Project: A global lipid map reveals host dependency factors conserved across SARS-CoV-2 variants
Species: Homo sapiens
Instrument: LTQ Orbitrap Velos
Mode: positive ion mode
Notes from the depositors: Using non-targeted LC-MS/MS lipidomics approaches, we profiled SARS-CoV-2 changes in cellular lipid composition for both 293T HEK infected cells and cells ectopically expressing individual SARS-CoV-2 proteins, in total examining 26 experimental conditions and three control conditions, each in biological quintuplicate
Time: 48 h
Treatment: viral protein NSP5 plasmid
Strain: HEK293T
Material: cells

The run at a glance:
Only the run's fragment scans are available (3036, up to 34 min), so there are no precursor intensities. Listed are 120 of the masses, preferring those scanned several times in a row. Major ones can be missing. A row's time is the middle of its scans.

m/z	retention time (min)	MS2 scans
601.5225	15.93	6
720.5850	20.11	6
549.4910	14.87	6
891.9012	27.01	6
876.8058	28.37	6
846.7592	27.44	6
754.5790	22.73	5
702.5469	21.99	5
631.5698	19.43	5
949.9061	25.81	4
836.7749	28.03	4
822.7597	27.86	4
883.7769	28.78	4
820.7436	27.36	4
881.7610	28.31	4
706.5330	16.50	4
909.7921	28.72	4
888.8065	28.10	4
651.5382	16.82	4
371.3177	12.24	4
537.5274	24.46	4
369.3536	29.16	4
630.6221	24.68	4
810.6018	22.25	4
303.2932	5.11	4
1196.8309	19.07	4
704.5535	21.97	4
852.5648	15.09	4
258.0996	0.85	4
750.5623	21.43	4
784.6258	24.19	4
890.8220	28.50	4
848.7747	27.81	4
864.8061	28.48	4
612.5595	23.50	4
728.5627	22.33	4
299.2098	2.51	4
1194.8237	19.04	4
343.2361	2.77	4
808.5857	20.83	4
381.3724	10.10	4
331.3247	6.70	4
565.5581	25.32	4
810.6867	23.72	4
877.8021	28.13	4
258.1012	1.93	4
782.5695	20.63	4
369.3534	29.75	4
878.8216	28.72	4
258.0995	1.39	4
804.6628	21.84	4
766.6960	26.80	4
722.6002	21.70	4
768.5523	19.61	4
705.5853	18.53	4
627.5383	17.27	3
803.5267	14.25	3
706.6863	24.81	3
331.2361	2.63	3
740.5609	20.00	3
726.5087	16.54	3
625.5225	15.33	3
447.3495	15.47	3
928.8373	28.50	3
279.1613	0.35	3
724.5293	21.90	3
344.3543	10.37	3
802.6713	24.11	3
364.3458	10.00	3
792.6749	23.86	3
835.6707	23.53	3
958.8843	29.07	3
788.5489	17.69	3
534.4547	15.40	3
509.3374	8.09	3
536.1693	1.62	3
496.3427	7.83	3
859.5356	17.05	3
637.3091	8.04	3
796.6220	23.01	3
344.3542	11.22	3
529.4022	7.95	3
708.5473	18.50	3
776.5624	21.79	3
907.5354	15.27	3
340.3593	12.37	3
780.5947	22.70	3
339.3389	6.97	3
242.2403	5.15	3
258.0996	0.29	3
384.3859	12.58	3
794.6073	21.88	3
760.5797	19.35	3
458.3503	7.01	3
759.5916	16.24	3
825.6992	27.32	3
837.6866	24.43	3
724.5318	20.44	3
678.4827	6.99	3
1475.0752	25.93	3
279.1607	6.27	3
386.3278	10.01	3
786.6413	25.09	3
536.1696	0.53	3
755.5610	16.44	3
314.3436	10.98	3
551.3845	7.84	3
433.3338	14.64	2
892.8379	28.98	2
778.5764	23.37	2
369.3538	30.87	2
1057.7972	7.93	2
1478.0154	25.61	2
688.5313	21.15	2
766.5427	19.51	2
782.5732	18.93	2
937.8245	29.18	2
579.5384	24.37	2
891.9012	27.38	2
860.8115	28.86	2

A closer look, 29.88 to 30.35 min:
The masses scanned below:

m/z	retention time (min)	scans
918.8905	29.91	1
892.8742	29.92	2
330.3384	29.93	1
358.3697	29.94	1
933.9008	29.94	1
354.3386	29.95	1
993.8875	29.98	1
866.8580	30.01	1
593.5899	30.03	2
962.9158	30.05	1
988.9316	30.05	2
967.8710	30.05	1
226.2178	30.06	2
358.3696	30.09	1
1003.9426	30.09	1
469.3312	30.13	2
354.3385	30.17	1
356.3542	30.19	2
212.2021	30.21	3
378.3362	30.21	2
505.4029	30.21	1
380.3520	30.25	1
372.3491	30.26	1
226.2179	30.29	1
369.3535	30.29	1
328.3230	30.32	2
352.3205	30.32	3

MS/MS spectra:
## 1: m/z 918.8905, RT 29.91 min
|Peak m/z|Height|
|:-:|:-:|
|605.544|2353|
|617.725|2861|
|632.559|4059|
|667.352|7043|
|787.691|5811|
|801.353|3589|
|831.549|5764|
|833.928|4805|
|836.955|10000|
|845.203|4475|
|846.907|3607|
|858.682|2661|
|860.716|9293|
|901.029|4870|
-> Tentative composition C59H116NO5+. A better scan would help confirm this.

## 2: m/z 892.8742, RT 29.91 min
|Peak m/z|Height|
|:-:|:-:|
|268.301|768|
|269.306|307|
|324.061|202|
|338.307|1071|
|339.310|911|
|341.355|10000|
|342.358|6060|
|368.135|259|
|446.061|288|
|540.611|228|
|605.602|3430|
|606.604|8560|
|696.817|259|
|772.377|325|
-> Tentative composition C57H114NO5+. A better scan would help confirm this. Some main peaks are unassigned, so the spectrum may be mixed.

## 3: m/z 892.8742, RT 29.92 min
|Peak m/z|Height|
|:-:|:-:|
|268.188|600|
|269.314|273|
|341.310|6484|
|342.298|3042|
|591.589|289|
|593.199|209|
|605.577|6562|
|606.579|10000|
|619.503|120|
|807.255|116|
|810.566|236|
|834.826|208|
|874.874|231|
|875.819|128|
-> Tentative composition C57H114NO5+.
Fragment ions:
  341.310 C24H39N+•

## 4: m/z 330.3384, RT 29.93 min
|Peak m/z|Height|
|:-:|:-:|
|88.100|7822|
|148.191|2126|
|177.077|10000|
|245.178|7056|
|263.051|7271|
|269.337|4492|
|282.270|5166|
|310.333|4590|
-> Tentative composition C20H44NO2+. Some main peaks are unassigned, so the spectrum may be mixed.

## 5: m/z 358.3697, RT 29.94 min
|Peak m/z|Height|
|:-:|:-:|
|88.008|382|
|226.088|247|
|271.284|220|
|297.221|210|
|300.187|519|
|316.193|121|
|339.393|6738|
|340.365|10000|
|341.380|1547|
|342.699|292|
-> Tentative composition C22H48NO2+. Some main peaks are unassigned, so the spectrum may be mixed.

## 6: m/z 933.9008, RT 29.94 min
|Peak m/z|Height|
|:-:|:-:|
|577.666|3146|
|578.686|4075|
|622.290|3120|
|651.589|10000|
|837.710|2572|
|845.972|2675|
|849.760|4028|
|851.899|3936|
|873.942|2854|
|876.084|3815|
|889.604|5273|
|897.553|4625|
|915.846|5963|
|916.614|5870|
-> Tentative composition C59H117N2O5+. Another ion of the same compound would help confirm this.

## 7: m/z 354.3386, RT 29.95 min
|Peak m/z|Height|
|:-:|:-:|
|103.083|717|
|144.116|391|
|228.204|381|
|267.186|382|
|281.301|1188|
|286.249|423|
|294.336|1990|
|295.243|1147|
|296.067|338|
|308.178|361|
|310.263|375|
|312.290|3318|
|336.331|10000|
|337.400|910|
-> Tentative composition C22H44NO2+.

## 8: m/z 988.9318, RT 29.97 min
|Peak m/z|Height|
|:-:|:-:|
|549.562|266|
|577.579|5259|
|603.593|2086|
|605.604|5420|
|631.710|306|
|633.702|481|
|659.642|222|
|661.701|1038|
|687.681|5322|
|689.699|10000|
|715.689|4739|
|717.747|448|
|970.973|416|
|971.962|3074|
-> Composition C63H122NO6+; not identified further. A better scan would help confirm this.

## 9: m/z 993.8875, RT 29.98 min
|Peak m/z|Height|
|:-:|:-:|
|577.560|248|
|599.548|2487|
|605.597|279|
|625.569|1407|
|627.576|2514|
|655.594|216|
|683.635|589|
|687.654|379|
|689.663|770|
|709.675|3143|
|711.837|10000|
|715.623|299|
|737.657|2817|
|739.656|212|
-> Composition C63H118NaO6+; not identified further. A better scan would help confirm this.

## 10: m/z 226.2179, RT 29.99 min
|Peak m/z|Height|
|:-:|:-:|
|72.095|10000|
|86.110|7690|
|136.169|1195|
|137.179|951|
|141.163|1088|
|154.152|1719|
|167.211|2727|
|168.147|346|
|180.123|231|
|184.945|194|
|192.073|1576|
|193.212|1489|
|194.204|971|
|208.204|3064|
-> Tentative composition C14H28NO+. A better scan would help confirm this. Some main peaks are unassigned, so the spectrum may be mixed.

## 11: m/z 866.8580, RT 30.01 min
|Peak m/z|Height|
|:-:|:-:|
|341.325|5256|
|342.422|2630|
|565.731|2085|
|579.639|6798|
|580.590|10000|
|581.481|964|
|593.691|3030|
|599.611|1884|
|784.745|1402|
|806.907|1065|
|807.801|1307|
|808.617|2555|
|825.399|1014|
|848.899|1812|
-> Tentative composition C55H112NO5+. A better scan would help confirm this.

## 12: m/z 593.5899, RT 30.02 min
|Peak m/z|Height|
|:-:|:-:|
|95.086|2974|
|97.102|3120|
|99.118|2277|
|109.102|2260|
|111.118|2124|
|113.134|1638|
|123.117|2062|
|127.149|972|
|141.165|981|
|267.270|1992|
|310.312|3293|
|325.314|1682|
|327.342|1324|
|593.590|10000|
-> Tentative composition C39H77O3+. A better scan would help confirm this.
Fragment ions:
  95.086 C7H11+
  97.102 C7H13+
  99.118 C7H15+
  109.102 C8H13+
  111.118 C8H15+
  113.134 C8H17+
  123.117 C9H15+
  127.149 C9H19+
  141.165 C10H21+
  267.270 C18H35O+
  593.590 precursor

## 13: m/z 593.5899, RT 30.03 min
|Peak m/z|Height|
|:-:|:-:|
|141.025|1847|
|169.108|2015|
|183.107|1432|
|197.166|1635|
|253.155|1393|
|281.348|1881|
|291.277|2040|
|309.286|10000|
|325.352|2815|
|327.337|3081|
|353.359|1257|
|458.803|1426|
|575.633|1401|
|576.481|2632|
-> Tentative composition C39H77O3+. A better scan would help confirm this. Some main peaks are unassigned, so the spectrum may be mixed.

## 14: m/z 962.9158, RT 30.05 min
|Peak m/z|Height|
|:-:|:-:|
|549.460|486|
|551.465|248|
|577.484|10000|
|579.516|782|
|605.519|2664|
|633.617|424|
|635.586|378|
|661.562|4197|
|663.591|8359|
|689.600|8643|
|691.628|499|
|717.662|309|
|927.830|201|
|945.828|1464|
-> Tentative composition C61H120NO6+. Some main peaks are unassigned, so the spectrum may be mixed.

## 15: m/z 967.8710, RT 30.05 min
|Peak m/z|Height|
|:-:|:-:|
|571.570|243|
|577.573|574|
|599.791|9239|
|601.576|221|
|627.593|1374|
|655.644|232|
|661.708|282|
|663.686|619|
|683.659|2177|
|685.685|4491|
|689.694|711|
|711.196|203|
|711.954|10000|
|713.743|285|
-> Tentative composition C61H116NaO6+. Another ion of the same compound would help confirm this.

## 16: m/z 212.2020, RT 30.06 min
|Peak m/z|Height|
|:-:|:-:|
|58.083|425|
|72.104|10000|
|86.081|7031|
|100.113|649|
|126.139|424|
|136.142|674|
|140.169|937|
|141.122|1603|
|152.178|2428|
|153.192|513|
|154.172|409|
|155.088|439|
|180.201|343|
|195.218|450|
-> Tentative composition C13H26NO+. A better scan would help confirm this. Some main peaks are unassigned, so the spectrum may be mixed.

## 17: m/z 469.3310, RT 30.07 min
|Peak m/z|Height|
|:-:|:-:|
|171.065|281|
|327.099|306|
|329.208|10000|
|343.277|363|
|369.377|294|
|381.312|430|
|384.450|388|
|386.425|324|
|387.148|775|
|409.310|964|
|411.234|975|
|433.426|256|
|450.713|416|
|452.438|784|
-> Tentative composition C28H46NaO4+.

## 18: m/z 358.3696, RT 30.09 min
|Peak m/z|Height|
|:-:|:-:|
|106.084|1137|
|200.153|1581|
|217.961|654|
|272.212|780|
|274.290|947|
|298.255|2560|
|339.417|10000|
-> Tentative composition C22H48NO2+.

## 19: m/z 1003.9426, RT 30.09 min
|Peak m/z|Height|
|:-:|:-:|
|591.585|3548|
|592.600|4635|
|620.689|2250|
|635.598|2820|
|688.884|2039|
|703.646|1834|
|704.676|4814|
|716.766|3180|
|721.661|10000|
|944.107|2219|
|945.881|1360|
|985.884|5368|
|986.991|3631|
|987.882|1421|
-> Tentative composition C63H123N2O6+. Another ion of the same compound would help confirm this.

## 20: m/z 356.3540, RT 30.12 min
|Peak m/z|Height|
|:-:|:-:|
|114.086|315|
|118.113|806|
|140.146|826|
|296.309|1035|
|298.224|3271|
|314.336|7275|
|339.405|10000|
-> Tentative composition C22H46NO2+. Some main peaks are unassigned, so the spectrum may be mixed.

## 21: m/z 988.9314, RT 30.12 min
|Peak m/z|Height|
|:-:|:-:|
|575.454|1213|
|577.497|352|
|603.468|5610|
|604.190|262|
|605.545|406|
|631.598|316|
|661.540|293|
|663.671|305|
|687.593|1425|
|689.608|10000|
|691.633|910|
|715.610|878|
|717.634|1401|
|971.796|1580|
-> Tentative composition C63H122NO6+.

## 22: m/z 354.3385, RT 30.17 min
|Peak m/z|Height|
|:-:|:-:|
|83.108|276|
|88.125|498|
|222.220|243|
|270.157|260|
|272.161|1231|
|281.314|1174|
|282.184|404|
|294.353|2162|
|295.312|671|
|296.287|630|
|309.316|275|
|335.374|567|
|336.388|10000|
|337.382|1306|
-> Tentative composition C22H44NO2+. Some main peaks are unassigned, so the spectrum may be mixed.

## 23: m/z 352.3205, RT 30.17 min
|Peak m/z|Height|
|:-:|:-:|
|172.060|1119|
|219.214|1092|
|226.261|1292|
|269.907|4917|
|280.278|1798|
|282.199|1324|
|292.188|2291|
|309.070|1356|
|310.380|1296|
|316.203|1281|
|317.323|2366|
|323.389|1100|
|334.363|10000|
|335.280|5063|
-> Composition C20H43NNaO2+; not identified further. Another ion of the same compound would help confirm this. Some main peaks are unassigned, so the spectrum may be mixed.

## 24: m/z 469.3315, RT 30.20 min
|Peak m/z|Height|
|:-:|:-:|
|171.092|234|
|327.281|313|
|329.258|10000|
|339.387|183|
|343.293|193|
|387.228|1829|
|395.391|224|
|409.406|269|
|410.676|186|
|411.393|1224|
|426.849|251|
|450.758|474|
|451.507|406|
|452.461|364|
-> Tentative composition C28H46NaO4+. A better scan would help confirm this. Some main peaks are unassigned, so the spectrum may be mixed.

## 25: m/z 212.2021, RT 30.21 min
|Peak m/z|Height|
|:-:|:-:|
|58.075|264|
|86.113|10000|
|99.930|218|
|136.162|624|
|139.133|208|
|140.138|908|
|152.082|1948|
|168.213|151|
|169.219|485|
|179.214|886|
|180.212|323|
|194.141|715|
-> Tentative composition C13H26NO+. Some main peaks are unassigned, so the spectrum may be mixed.

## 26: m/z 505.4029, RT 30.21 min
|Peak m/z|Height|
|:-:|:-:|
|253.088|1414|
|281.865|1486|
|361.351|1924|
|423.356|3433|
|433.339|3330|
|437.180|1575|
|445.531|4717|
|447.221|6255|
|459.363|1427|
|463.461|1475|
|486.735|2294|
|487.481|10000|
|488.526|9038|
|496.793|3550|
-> Tentative composition C30H53N2O4+. A better scan would help confirm this. Some main peaks are unassigned, so the spectrum may be mixed.

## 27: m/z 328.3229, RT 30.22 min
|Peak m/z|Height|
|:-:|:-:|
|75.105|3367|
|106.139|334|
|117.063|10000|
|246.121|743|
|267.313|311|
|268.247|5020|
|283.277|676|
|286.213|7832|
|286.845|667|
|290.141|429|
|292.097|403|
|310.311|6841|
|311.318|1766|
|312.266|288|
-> Tentative composition C20H42NO2+. Some main peaks are unassigned, so the spectrum may be mixed.

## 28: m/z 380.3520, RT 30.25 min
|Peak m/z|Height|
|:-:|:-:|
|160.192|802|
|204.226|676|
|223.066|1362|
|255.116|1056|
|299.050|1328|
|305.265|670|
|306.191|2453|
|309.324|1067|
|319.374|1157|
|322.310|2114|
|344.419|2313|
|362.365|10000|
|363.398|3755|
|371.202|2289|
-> Tentative composition C22H47NNaO2+. Another ion of the same compound would help confirm this. Some main peaks are unassigned, so the spectrum may be mixed.

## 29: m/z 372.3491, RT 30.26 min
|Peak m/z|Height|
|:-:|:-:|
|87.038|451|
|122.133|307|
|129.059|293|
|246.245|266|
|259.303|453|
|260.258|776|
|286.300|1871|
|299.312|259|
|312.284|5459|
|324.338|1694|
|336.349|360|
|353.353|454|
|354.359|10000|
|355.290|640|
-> Tentative composition C22H46NO3+. Some main peaks are unassigned, so the spectrum may be mixed.

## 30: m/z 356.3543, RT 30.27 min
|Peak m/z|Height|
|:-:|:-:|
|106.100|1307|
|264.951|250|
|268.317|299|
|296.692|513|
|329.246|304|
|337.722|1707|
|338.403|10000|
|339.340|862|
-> Composition C22H46NO2+; not identified further. Some main peaks are unassigned, so the spectrum may be mixed.

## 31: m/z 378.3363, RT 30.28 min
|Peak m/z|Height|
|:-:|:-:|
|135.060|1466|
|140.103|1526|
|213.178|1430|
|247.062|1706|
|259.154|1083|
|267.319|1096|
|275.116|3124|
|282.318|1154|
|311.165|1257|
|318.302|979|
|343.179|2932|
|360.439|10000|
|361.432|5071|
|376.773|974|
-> Composition C22H45NNaO2+; not identified further. Another ion of the same compound would help confirm this. Some main peaks are unassigned, so the spectrum may be mixed.

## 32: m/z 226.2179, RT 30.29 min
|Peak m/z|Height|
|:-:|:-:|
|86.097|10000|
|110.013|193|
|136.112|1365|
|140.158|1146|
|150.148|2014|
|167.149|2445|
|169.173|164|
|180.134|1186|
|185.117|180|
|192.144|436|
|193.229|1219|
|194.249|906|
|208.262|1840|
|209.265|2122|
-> Tentative composition C14H28NO+. Some main peaks are unassigned, so the spectrum may be mixed.

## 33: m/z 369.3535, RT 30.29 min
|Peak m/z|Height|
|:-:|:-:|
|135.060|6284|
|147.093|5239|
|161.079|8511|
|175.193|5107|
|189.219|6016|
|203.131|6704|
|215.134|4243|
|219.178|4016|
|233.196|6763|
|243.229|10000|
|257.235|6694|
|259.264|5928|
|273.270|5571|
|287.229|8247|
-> Composition C27H45+; not identified further. A better scan would help confirm this. Some main peaks are unassigned, so the spectrum may be mixed.

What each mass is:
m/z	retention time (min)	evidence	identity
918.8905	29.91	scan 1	tentatively C59H116NO5+
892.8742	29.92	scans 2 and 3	tentatively C57H114NO5+ (the spectrum may be mixed)
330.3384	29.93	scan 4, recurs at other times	tentatively C20H44NO2+ (the spectrum may be mixed) (perhaps background, or a peak's tail)
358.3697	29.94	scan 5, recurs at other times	tentatively C22H48NO2+ (the spectrum may be mixed) (perhaps background, or a peak's tail)
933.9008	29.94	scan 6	tentatively C59H117N2O5+
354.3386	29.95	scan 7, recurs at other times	tentatively C22H44NO2+ (perhaps background, or a peak's tail)
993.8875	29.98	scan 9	probably C63H118NaO6+
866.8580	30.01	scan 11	tentatively C55H112NO5+
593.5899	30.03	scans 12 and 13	tentatively C39H77O3+
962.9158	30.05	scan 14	tentatively C61H120NO6+ (the spectrum may be mixed)
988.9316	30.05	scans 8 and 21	probably C63H122NO6+
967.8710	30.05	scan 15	tentatively C61H116NaO6+
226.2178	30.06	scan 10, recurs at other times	tentatively C14H28NO+ (the spectrum may be mixed) (perhaps background, or a peak's tail)
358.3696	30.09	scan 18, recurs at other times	tentatively C22H48NO2+ (perhaps background, or a peak's tail)
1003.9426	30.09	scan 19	tentatively C63H123N2O6+
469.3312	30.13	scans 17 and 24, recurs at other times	tentatively C28H46NaO4+ (perhaps background, or a peak's tail)
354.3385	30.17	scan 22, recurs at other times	tentatively C22H44NO2+ (the spectrum may be mixed) (perhaps background, or a peak's tail)
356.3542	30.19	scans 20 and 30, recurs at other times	tentatively C22H46NO2+ (the spectrum may be mixed) (perhaps background, or a peak's tail)
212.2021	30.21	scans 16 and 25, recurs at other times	tentatively C13H26NO+ (the spectrum may be mixed) (perhaps background, or a peak's tail)
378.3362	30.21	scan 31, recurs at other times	probably C22H45NNaO2+ (the spectrum may be mixed) (perhaps background, or a peak's tail)
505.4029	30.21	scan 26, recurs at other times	tentatively C30H53N2O4+ (the spectrum may be mixed) (perhaps background, or a peak's tail)
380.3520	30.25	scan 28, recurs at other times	tentatively C22H47NNaO2+ (the spectrum may be mixed) (perhaps background, or a peak's tail)
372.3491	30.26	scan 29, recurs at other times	tentatively C22H46NO3+ (the spectrum may be mixed) (perhaps background, or a peak's tail)
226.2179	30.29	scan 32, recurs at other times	tentatively C14H28NO+ (the spectrum may be mixed) (perhaps background, or a peak's tail)
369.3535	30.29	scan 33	probably C27H45+ (the spectrum may be mixed)
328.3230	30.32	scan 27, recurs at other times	tentatively C20H42NO2+ (the spectrum may be mixed) (perhaps background, or a peak's tail)
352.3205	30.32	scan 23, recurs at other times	probably C20H43NNaO2+ (the spectrum may be mixed) (perhaps background, or a peak's tail)